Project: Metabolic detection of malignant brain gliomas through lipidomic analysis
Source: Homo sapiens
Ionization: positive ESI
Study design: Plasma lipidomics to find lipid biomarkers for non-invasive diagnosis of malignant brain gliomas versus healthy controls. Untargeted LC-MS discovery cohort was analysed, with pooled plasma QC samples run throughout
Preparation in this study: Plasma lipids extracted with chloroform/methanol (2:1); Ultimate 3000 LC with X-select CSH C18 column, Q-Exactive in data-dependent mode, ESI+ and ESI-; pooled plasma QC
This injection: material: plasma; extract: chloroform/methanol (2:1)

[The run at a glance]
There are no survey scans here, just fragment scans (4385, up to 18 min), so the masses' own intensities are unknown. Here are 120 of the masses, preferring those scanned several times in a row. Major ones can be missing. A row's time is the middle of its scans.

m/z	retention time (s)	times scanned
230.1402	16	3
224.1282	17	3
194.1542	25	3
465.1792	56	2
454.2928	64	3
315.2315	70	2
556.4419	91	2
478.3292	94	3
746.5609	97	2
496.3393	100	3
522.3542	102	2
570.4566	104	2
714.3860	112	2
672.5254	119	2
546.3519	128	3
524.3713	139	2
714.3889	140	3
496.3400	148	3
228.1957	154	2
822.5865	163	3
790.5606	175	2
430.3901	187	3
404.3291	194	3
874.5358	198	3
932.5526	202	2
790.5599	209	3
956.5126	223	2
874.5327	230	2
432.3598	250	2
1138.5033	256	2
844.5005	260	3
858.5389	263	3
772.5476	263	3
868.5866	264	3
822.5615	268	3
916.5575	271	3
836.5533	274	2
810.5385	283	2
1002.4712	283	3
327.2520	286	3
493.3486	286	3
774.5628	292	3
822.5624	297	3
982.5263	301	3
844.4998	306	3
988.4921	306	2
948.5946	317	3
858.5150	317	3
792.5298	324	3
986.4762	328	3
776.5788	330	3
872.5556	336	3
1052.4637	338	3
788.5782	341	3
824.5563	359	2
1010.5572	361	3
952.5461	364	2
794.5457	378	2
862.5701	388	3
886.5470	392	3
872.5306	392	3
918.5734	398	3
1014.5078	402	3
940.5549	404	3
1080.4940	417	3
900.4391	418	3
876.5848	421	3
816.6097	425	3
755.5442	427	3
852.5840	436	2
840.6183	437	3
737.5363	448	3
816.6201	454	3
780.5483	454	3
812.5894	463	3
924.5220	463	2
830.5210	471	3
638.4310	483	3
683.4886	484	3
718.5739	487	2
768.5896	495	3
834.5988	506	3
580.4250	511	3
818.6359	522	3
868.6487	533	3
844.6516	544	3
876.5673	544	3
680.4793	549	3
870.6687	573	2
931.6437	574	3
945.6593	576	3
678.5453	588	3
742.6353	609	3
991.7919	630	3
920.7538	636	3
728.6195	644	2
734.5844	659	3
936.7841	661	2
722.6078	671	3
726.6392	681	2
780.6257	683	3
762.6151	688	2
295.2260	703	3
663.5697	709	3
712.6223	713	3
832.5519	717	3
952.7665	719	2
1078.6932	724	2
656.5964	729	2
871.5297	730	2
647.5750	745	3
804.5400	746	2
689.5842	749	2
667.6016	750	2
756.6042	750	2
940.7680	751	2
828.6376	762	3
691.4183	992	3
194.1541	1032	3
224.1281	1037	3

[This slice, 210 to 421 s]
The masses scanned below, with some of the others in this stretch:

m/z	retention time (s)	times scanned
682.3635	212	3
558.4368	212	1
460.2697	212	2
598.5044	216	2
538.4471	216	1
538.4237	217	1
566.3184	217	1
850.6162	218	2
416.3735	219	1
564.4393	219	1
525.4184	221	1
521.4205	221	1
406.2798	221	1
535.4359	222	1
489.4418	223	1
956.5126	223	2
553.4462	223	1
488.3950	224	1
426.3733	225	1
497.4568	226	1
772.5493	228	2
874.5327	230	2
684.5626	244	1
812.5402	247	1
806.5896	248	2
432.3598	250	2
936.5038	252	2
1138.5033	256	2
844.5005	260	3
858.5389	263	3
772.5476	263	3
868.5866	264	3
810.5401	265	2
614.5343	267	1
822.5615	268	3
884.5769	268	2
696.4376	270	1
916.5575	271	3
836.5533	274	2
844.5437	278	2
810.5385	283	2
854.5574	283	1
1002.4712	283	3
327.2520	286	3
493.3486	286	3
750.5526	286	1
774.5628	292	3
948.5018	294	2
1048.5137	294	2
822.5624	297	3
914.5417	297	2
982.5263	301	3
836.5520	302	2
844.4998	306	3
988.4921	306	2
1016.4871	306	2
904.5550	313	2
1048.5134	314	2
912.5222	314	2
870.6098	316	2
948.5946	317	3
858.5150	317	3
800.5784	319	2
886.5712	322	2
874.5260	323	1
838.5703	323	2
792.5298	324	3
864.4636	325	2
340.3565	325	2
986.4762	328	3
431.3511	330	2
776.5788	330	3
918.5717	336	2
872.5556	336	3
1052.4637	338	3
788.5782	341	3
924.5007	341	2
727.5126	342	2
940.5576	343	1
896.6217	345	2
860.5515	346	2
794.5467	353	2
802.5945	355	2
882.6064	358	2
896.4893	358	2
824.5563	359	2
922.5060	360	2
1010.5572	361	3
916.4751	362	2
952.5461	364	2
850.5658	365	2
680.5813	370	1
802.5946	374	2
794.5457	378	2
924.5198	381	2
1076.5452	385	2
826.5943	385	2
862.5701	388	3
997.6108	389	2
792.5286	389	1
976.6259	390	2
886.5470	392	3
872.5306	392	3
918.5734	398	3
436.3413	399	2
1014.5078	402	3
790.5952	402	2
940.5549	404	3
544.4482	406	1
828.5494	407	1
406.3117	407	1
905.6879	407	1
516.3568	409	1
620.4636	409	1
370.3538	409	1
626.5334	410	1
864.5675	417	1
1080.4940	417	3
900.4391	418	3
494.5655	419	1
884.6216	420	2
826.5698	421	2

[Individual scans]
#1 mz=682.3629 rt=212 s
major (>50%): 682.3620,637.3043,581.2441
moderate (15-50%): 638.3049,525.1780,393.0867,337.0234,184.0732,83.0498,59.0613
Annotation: Low-mass fragments fit 59.0613 C2H7N2+.

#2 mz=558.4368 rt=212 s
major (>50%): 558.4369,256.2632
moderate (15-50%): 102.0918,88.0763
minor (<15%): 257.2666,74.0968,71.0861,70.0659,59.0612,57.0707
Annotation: The ion is C31H60NO7+. This scan alone may not settle the call. Confidence 0.92.
Peak assignments:
  558.4369 C31H60NO7+ precursor
  256.2632 C16H34NO+
  57.0707 C4H9+

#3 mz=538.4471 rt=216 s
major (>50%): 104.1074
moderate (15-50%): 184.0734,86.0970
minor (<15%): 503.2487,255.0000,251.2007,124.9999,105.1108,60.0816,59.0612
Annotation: Low-mass fragments fit 104.1074 C5H14NO+, 86.0970 C5H12N+, 60.0816 C3H10N+, 59.0612 C2H7N2+. Commonly read as 104.1074 (choline), though other structures fit.

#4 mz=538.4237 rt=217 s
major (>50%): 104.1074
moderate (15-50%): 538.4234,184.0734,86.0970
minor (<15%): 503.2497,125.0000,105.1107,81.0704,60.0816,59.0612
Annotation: Ion C28H61NO6P+, likely [M+H]+ of C28H60NO6P; structure open. Confidence 0.87.
Peak assignments:
  538.4234 C28H61NO6P+ precursor
  125.0000 C2H6O4P+
  104.1074 C5H14NO+
  86.0970 C5H12N+
  60.0816 C3H10N+

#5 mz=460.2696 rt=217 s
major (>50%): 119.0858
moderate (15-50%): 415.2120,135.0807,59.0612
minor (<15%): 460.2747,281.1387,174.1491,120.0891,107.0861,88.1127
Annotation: Neutral losses: C2H7N to 415.2120. Low-mass fragments fit 119.0858 C9H11+, 107.0861 C8H11+, 88.1127 C5H14N+, 59.0612 C2H7N2+. Candidate ion formulas, none certain: C27H34N5O2+, score 0.10. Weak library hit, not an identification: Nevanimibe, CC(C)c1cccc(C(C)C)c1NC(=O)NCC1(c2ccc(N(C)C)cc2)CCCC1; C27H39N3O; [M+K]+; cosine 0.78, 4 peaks.

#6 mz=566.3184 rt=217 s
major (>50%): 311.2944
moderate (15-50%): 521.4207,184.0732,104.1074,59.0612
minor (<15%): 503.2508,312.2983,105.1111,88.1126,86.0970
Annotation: Low-mass fragments fit 104.1074 C5H14NO+, 88.1126 C5H14N+, 86.0970 C5H12N+, 59.0612 C2H7N2+. Commonly read as 104.1074 (choline), though other structures fit.

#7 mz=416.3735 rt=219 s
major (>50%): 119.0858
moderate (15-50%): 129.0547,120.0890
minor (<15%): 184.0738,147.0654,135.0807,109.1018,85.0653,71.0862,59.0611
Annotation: Candidate ion formulas, none certain: C24H50NO4+, score 0.55. Under C24H50NO4+: fragments: 147.0654 C6H11O4+, 135.0807 C9H11O+, 129.0547 C6H9O3+, 119.0858 C9H11+, 85.0653 C5H9O+, 71.0862 C5H11+.

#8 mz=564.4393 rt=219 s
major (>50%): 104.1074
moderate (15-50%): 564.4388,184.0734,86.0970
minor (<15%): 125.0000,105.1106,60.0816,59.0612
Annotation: Ion C30H63NO6P+, likely [M+H]+ of C30H62NO6P; structure open. Confidence 0.94.
Peak assignments:
  564.4388 C30H63NO6P+ precursor
  125.0000 C2H6O4P+
  104.1074 C5H14NO+
  86.0970 C5H12N+
  60.0816 C3H10N+

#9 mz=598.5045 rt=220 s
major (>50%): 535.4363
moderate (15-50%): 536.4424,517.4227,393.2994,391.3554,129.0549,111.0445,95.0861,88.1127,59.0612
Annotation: Ion formula probably C35H68NO6+. Confidence 0.50.
Peak assignments:
  535.4363 C33H59O5+
  391.3554 C26H47O2+
  129.0549 C6H9O3+
  111.0445 C6H7O2+
  95.0861 C7H11+

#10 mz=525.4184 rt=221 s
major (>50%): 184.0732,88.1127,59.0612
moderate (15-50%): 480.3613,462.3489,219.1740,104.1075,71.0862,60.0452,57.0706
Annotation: Neutral losses: C2H7N to 480.3613. Low-mass fragments fit 104.1075 C5H14NO+, 88.1127 C5H14N+, 71.0862 C5H11+, 60.0452 C2H6NO+, 59.0612 C2H7N2+, 57.0706 C4H9+. Commonly read as 104.1075 (choline), though other structures fit.

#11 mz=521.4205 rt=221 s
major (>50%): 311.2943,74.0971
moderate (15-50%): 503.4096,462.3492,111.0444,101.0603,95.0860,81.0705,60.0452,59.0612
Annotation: Neutral losses: C3H9N to 462.3492. Low-mass fragments fit 95.0860 C7H11+, 81.0705 C6H9+, 74.0971 C4H12N+, 60.0452 C2H6NO+, 59.0612 C2H7N2+.

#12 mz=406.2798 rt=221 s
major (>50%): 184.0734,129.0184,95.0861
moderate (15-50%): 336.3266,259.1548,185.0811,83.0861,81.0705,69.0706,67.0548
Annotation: Low-mass fragments fit 95.0861 C7H11+, 83.0861 C6H11+, 81.0705 C6H9+, 69.0706 C5H9+, 67.0548 C5H7+.

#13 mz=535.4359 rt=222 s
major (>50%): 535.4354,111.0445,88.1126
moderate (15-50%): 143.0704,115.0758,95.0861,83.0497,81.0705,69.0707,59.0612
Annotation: Low-mass fragments fit 95.0861 C7H11+, 88.1126 C5H14N+, 81.0705 C6H9+, 69.0707 C5H9+, 59.0612 C2H7N2+.

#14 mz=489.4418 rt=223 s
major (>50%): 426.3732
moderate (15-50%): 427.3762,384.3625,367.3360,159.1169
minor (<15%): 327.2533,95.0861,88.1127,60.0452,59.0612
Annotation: Low-mass fragments fit 95.0861 C7H11+, 88.1127 C5H14N+, 60.0452 C2H6NO+, 59.0612 C2H7N2+. Candidate ion formulas, none certain: C31H57N2O2+, score 0.41.

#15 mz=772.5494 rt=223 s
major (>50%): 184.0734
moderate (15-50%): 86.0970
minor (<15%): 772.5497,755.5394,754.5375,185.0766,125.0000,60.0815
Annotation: Probably PC 34:3;O, C42H78NO9P, as [M+H]+. Confidence 0.87.
Peak assignments:
  772.5497 C42H79NO9P+ precursor
  754.5375 C42H77NO8P+ (H2O lost)
  125.0000 C2H6O4P+
  86.0970 C5H12N+

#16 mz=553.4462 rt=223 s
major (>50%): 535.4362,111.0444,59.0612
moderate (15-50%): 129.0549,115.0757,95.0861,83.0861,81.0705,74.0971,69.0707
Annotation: Neutral losses: H2O to 535.4362. Low-mass fragments fit 95.0861 C7H11+, 83.0861 C6H11+, 81.0705 C6H9+, 74.0971 C4H12N+, 69.0707 C5H9+, 59.0612 C2H7N2+. Candidate ion formulas, none certain: C34H57N4O2+, score 0.44.

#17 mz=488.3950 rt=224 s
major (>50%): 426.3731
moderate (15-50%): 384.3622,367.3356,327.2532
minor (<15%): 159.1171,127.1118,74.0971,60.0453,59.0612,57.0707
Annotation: Ion formula probably C27H54NO6+.
Peak assignments:
  327.2532 C19H35O4+
  159.1171 C12H15+
  127.1118 C8H15O+
  57.0707 C4H9+

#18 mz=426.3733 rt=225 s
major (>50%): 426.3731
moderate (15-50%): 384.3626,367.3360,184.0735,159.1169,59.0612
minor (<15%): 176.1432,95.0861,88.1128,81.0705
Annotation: Neutral losses: C2H2O to 384.3626. Low-mass fragments fit 95.0861 C7H11+, 88.1128 C5H14N+, 81.0705 C6H9+, 59.0612 C2H7N2+.

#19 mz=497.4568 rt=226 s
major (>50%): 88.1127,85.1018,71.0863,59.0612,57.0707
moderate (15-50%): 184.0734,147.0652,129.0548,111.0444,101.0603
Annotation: Low-mass fragments fit 88.1127 C5H14N+, 85.1018 C6H13+, 71.0863 C5H11+, 59.0612 C2H7N2+, 57.0707 C4H9+.

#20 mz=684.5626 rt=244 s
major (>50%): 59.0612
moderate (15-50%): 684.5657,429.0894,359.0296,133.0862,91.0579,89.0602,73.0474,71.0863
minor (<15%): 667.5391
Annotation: The ion is C36H78NO10+. Much of the strong signal is not assigned to this ion.

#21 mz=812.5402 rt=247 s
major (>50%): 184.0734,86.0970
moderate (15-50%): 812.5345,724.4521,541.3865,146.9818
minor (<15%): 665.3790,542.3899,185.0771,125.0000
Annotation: Ion formula probably C42H80NNaO10P+. Confidence 0.52.
Peak assignments:
  812.5345 C42H80NNaO10P+ precursor
  724.4521 C37H68NNaO9P+ (C5H12O lost)
  146.9818 C2H5NaO4P+
  86.0970 C5H12N+

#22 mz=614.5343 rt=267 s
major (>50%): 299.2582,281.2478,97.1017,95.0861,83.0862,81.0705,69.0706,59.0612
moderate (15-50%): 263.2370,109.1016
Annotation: Ion formula probably C36H72NO6+. Confidence 0.62.
Peak assignments:
  299.2582 C18H35O3+
  281.2478 C18H33O2+
  263.2370 C18H31O+
  109.1016 C8H13+
  97.1017 C7H13+
  95.0861 C7H11+
  83.0862 C6H11+
  81.0705 C6H9+
  69.0706 C5H9+

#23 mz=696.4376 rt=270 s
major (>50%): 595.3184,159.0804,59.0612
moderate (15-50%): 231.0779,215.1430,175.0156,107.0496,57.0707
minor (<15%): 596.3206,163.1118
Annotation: Low-mass fragments fit 59.0612 C2H7N2+, 57.0707 C4H9+.

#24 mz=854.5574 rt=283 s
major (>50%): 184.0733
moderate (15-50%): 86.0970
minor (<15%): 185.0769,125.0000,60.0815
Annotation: Tentatively the lipid PC 38:6;O3 (C46H80NO11P, [M+H]+). Confidence 0.64.
Peak assignments:
  125.0000 C2H6O4P+
  86.0970 C5H12N+

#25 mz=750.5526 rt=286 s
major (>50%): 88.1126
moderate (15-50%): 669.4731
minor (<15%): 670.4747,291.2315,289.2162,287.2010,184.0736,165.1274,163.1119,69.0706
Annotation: Low-mass fragments fit 88.1126 C5H14N+. Candidate ion formulas, none certain: C43H76NO9+, score 0.37.

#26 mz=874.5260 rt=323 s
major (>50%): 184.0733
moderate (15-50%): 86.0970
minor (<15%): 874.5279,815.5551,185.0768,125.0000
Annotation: Ion formula probably C48H77NO11P+. Confidence 0.68.
Peak assignments:
  874.5279 C48H77NO11P+ precursor
  125.0000 C2H6O4P+
  86.0970 C5H12N+

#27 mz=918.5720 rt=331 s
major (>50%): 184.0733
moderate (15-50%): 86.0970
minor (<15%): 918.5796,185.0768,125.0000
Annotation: Ion formula probably C47H85NO14P+. This ion alone may not settle the call. Confidence 0.53.
Peak assignments:
  918.5796 C47H85NO14P+ precursor
  125.0000 C2H6O4P+
  86.0970 C5H12N+

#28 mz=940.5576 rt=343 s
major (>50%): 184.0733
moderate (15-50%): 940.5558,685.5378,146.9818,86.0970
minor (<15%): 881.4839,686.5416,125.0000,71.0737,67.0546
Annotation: Neutral losses: C3H9N to 881.4839. Low-mass fragments fit 86.0970 C5H12N+.

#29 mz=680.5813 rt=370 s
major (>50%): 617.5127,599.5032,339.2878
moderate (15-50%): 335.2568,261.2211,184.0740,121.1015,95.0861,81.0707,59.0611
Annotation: Low-mass fragments fit 121.1015 C9H13+, 95.0861 C7H11+, 81.0707 C6H9+, 59.0611 C2H7N2+.

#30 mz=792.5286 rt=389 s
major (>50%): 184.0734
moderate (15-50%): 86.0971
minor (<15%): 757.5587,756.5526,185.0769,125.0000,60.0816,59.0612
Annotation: Neutral losses: HCl to 756.5526. Low-mass fragments fit 86.0971 C5H12N+.

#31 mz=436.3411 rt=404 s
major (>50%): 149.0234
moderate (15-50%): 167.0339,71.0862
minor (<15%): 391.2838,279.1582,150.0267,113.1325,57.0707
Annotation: Ion C26H46NO4+, likely [M+NH4]+ of C26H42O4; structure open. Confidence 0.93.
Peak assignments:
  167.0339 C8H7O4+
  149.0234 C8H5O3+
  71.0862 C5H11+
  57.0707 C4H9+
Candidates for C26H42O4 [M+NH4]+, with the chance of each:
  Dinonyl phthalate, CCCCCCCCCOC(=O)c1ccccc1C(=O)OCCCCCCCCC, p=0.11
  Octyl decyl phthalate, CCCCCCCCCCOC(=O)c1ccccc1C(=O)OCCCCCCCC, p=0.05
  1-O-heptyl 2-O-undecyl benzene-1,2-dicarboxylate, CCCCCCCCCCCOC(=O)c1ccccc1C(=O)OCCCCCCC, p=0.04
  bis(2-ethylheptyl) benzene-1,2-dicarboxylate, CCCCCC(CC)COC(=O)c1ccccc1C(=O)OCC(CC)CCCCC, p=0.03
  none of these, p=0.77

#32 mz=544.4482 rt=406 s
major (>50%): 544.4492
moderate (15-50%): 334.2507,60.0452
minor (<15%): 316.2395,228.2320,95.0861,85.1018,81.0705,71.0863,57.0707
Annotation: Candidate ion formulas, none certain: C31H63NO4P+, score 0.64; C33H58N3O3+, score 0.08. If right, neutral C31H62NO4P, [M+H]+. Under C31H63NO4P+: peaks explained: 334.2507 C17H37NO3P+, 228.2320 C14H30NO+, 95.0861 C7H11+, 85.1018 C6H13+, 81.0705 C6H9+, 71.0863 C5H11+, 60.0452 C2H6NO+, 57.0707 C4H9+.

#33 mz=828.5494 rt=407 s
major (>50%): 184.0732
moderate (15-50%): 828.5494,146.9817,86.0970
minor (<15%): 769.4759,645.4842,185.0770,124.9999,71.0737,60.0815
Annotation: Ion formula probably C46H80NNaO8P+. Confidence 0.85. Class: Glycerophospholipids.
Peak assignments:
  828.5494 C46H80NNaO8P+ precursor
  769.4759 C43H71NaO8P+ (C3H9N lost)
  146.9817 C2H5NaO4P+
  86.0970 C5H12N+

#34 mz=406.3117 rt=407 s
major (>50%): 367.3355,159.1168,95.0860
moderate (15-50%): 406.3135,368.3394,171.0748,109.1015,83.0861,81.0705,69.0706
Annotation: Low-mass fragments fit 109.1015 C8H13+, 95.0860 C7H11+, 83.0861 C6H11+, 81.0705 C6H9+, 69.0706 C5H9+.

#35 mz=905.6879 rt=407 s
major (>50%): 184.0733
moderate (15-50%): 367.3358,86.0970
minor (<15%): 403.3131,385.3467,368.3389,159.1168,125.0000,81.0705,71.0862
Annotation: Low-mass fragments fit 86.0970 C5H12N+, 81.0705 C6H9+, 71.0862 C5H11+.

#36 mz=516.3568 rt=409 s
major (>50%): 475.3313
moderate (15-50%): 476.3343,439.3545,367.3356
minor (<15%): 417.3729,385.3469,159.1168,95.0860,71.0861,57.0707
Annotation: Ion formula probably C30H52ClNNaO2+. This ion alone may not settle the call. Confidence 0.87.
Peak assignments:
  475.3313 C28H49ClNaO2+ (C2H3N lost)
  439.3545 C28H48NaO2+ (C2H4ClN lost)
  159.1168 C12H15+
  95.0860 C7H11+
  71.0861 C5H11+
  57.0707 C4H9+

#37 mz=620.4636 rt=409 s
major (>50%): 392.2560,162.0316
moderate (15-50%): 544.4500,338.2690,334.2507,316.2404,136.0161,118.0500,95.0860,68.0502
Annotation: Candidate ion formulas, none certain: C33H67NO7P+, score 0.86. If right, neutral C33H66NO7P, [M+H]+. Under C33H67NO7P+: assigned ions: 544.4500 C31H63NO4P+, 392.2560 C19H39NO5P+, 338.2690 C20H36NO3+, 334.2507 C17H37NO3P+, 162.0316 C5H9NO3P+, 136.0161 C3H7NO3P+, 118.0500 C4H8NO3+, 95.0860 C7H11+, 68.0502 C4H6N+.

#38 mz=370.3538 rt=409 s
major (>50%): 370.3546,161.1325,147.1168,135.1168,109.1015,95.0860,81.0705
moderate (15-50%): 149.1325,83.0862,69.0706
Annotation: The ion is C27H45+. What was isolated is the M+1 isotope of that ion. Confidence 0.97.

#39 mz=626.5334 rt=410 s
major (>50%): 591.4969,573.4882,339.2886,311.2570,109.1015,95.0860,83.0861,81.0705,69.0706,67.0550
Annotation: Ion formula probably C37H72NO6+.
Peak assignments:
  591.4969 C37H67O5+ (H2O + NH3 lost)
  573.4882 C37H65O4+ (2 H2O + NH3 lost)
  339.2886 C21H39O3+
  311.2570 C19H35O3+
  109.1015 C8H13+
  95.0860 C7H11+
  83.0861 C6H11+
  81.0705 C6H9+
  69.0706 C5H9+
  67.0550 C5H7+

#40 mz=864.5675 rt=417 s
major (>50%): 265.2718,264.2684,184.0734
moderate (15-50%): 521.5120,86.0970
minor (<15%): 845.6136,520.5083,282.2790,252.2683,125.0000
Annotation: Low-mass fragments fit 86.0970 C5H12N+.

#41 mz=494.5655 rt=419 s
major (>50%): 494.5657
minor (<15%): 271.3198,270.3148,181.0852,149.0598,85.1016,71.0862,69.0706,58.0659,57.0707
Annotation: Ion formula probably C34H72N+. This scan alone may not settle the call. Confidence 0.69.
Peak assignments:
  494.5657 C34H72N+ precursor
  270.3148 C18H40N+
  85.1016 C6H13+
  71.0862 C5H11+
  69.0706 C5H9+
  58.0659 C3H8N+
  57.0707 C4H9+

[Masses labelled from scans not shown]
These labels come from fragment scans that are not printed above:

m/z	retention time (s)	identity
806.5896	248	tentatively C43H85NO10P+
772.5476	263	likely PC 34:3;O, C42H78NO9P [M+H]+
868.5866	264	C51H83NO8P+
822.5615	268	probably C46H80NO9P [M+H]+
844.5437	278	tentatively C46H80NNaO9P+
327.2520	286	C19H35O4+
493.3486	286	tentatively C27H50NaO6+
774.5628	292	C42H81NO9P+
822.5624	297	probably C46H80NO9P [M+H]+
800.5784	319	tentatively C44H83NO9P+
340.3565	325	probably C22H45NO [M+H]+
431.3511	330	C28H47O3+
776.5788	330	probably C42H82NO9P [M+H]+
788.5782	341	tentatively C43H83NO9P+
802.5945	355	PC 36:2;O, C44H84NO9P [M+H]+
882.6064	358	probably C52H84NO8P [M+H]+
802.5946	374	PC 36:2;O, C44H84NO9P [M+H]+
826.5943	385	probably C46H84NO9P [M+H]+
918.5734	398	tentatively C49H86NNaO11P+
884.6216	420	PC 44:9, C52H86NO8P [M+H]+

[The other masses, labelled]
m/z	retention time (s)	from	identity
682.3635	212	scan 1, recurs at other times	unassigned (perhaps background, or a peak's tail)
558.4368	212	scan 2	probably C31H60NO7+
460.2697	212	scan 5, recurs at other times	unassigned (perhaps background, or a peak's tail)
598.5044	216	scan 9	tentatively C35H68NO6+
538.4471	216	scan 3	unassigned
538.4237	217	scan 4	probably C28H60NO6P [M+H]+
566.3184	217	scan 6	unassigned
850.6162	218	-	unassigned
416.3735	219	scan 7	unassigned
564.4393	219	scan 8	probably C30H62NO6P [M+H]+
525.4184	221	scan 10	unassigned
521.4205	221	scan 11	unassigned
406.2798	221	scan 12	unassigned
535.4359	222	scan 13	unassigned
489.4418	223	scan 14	unassigned
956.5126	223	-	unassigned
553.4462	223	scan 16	unassigned
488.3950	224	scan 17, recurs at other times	tentatively C27H54NO6+ (perhaps background, or a peak's tail)
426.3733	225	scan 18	unassigned
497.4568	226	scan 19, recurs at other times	unassigned (perhaps background, or a peak's tail)
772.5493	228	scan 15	likely PC 34:3;O, C42H78NO9P [M+H]+
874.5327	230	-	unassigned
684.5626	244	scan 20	probably C36H78NO10+ (the spectrum may be mixed)
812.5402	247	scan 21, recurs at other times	tentatively C42H80NNaO10P+ (perhaps background, or a peak's tail)
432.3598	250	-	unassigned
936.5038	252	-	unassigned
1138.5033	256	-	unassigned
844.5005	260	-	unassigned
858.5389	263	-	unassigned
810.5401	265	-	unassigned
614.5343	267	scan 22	tentatively C36H72NO6+
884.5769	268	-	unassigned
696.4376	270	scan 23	unassigned
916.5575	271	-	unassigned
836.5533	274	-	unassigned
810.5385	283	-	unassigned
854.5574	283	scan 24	tentatively PC 38:6;O3, C46H80NO11P [M+H]+
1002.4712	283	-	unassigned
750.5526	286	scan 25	unassigned
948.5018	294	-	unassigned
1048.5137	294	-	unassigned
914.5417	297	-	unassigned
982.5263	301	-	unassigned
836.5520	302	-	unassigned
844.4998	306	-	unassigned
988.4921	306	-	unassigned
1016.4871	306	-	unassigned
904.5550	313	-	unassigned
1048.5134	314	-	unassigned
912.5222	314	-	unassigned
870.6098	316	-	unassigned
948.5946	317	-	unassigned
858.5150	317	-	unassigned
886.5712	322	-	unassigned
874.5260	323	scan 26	tentatively C48H77NO11P+
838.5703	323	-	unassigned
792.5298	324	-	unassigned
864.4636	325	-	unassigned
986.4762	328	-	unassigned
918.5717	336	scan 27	tentatively C47H85NO14P+
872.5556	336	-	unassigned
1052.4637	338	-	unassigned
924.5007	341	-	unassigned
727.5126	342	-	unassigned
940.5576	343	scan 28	unassigned
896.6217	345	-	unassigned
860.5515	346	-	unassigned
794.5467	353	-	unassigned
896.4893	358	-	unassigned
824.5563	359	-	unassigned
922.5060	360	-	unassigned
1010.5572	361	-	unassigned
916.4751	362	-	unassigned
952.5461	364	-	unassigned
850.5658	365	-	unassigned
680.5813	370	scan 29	unassigned
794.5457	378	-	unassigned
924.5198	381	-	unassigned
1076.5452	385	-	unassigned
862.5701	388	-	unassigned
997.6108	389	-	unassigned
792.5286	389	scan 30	unassigned
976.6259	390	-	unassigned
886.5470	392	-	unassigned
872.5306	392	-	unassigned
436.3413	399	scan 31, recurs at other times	probably C26H42O4 [M+NH4]+ (perhaps background, or a peak's tail)
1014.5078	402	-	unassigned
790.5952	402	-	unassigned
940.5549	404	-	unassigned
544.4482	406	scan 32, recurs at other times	unassigned (perhaps background, or a peak's tail)
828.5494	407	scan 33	tentatively C46H80NNaO8P+
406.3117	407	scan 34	unassigned
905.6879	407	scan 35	unassigned
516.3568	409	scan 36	tentatively C30H52ClNNaO2+
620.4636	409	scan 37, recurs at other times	unassigned (perhaps background, or a peak's tail)
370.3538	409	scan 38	perhaps an isotope peak of C27H45+
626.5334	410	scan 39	tentatively C37H72NO6+
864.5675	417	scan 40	unassigned
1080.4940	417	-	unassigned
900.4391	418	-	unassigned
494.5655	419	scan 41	tentatively C34H72N+
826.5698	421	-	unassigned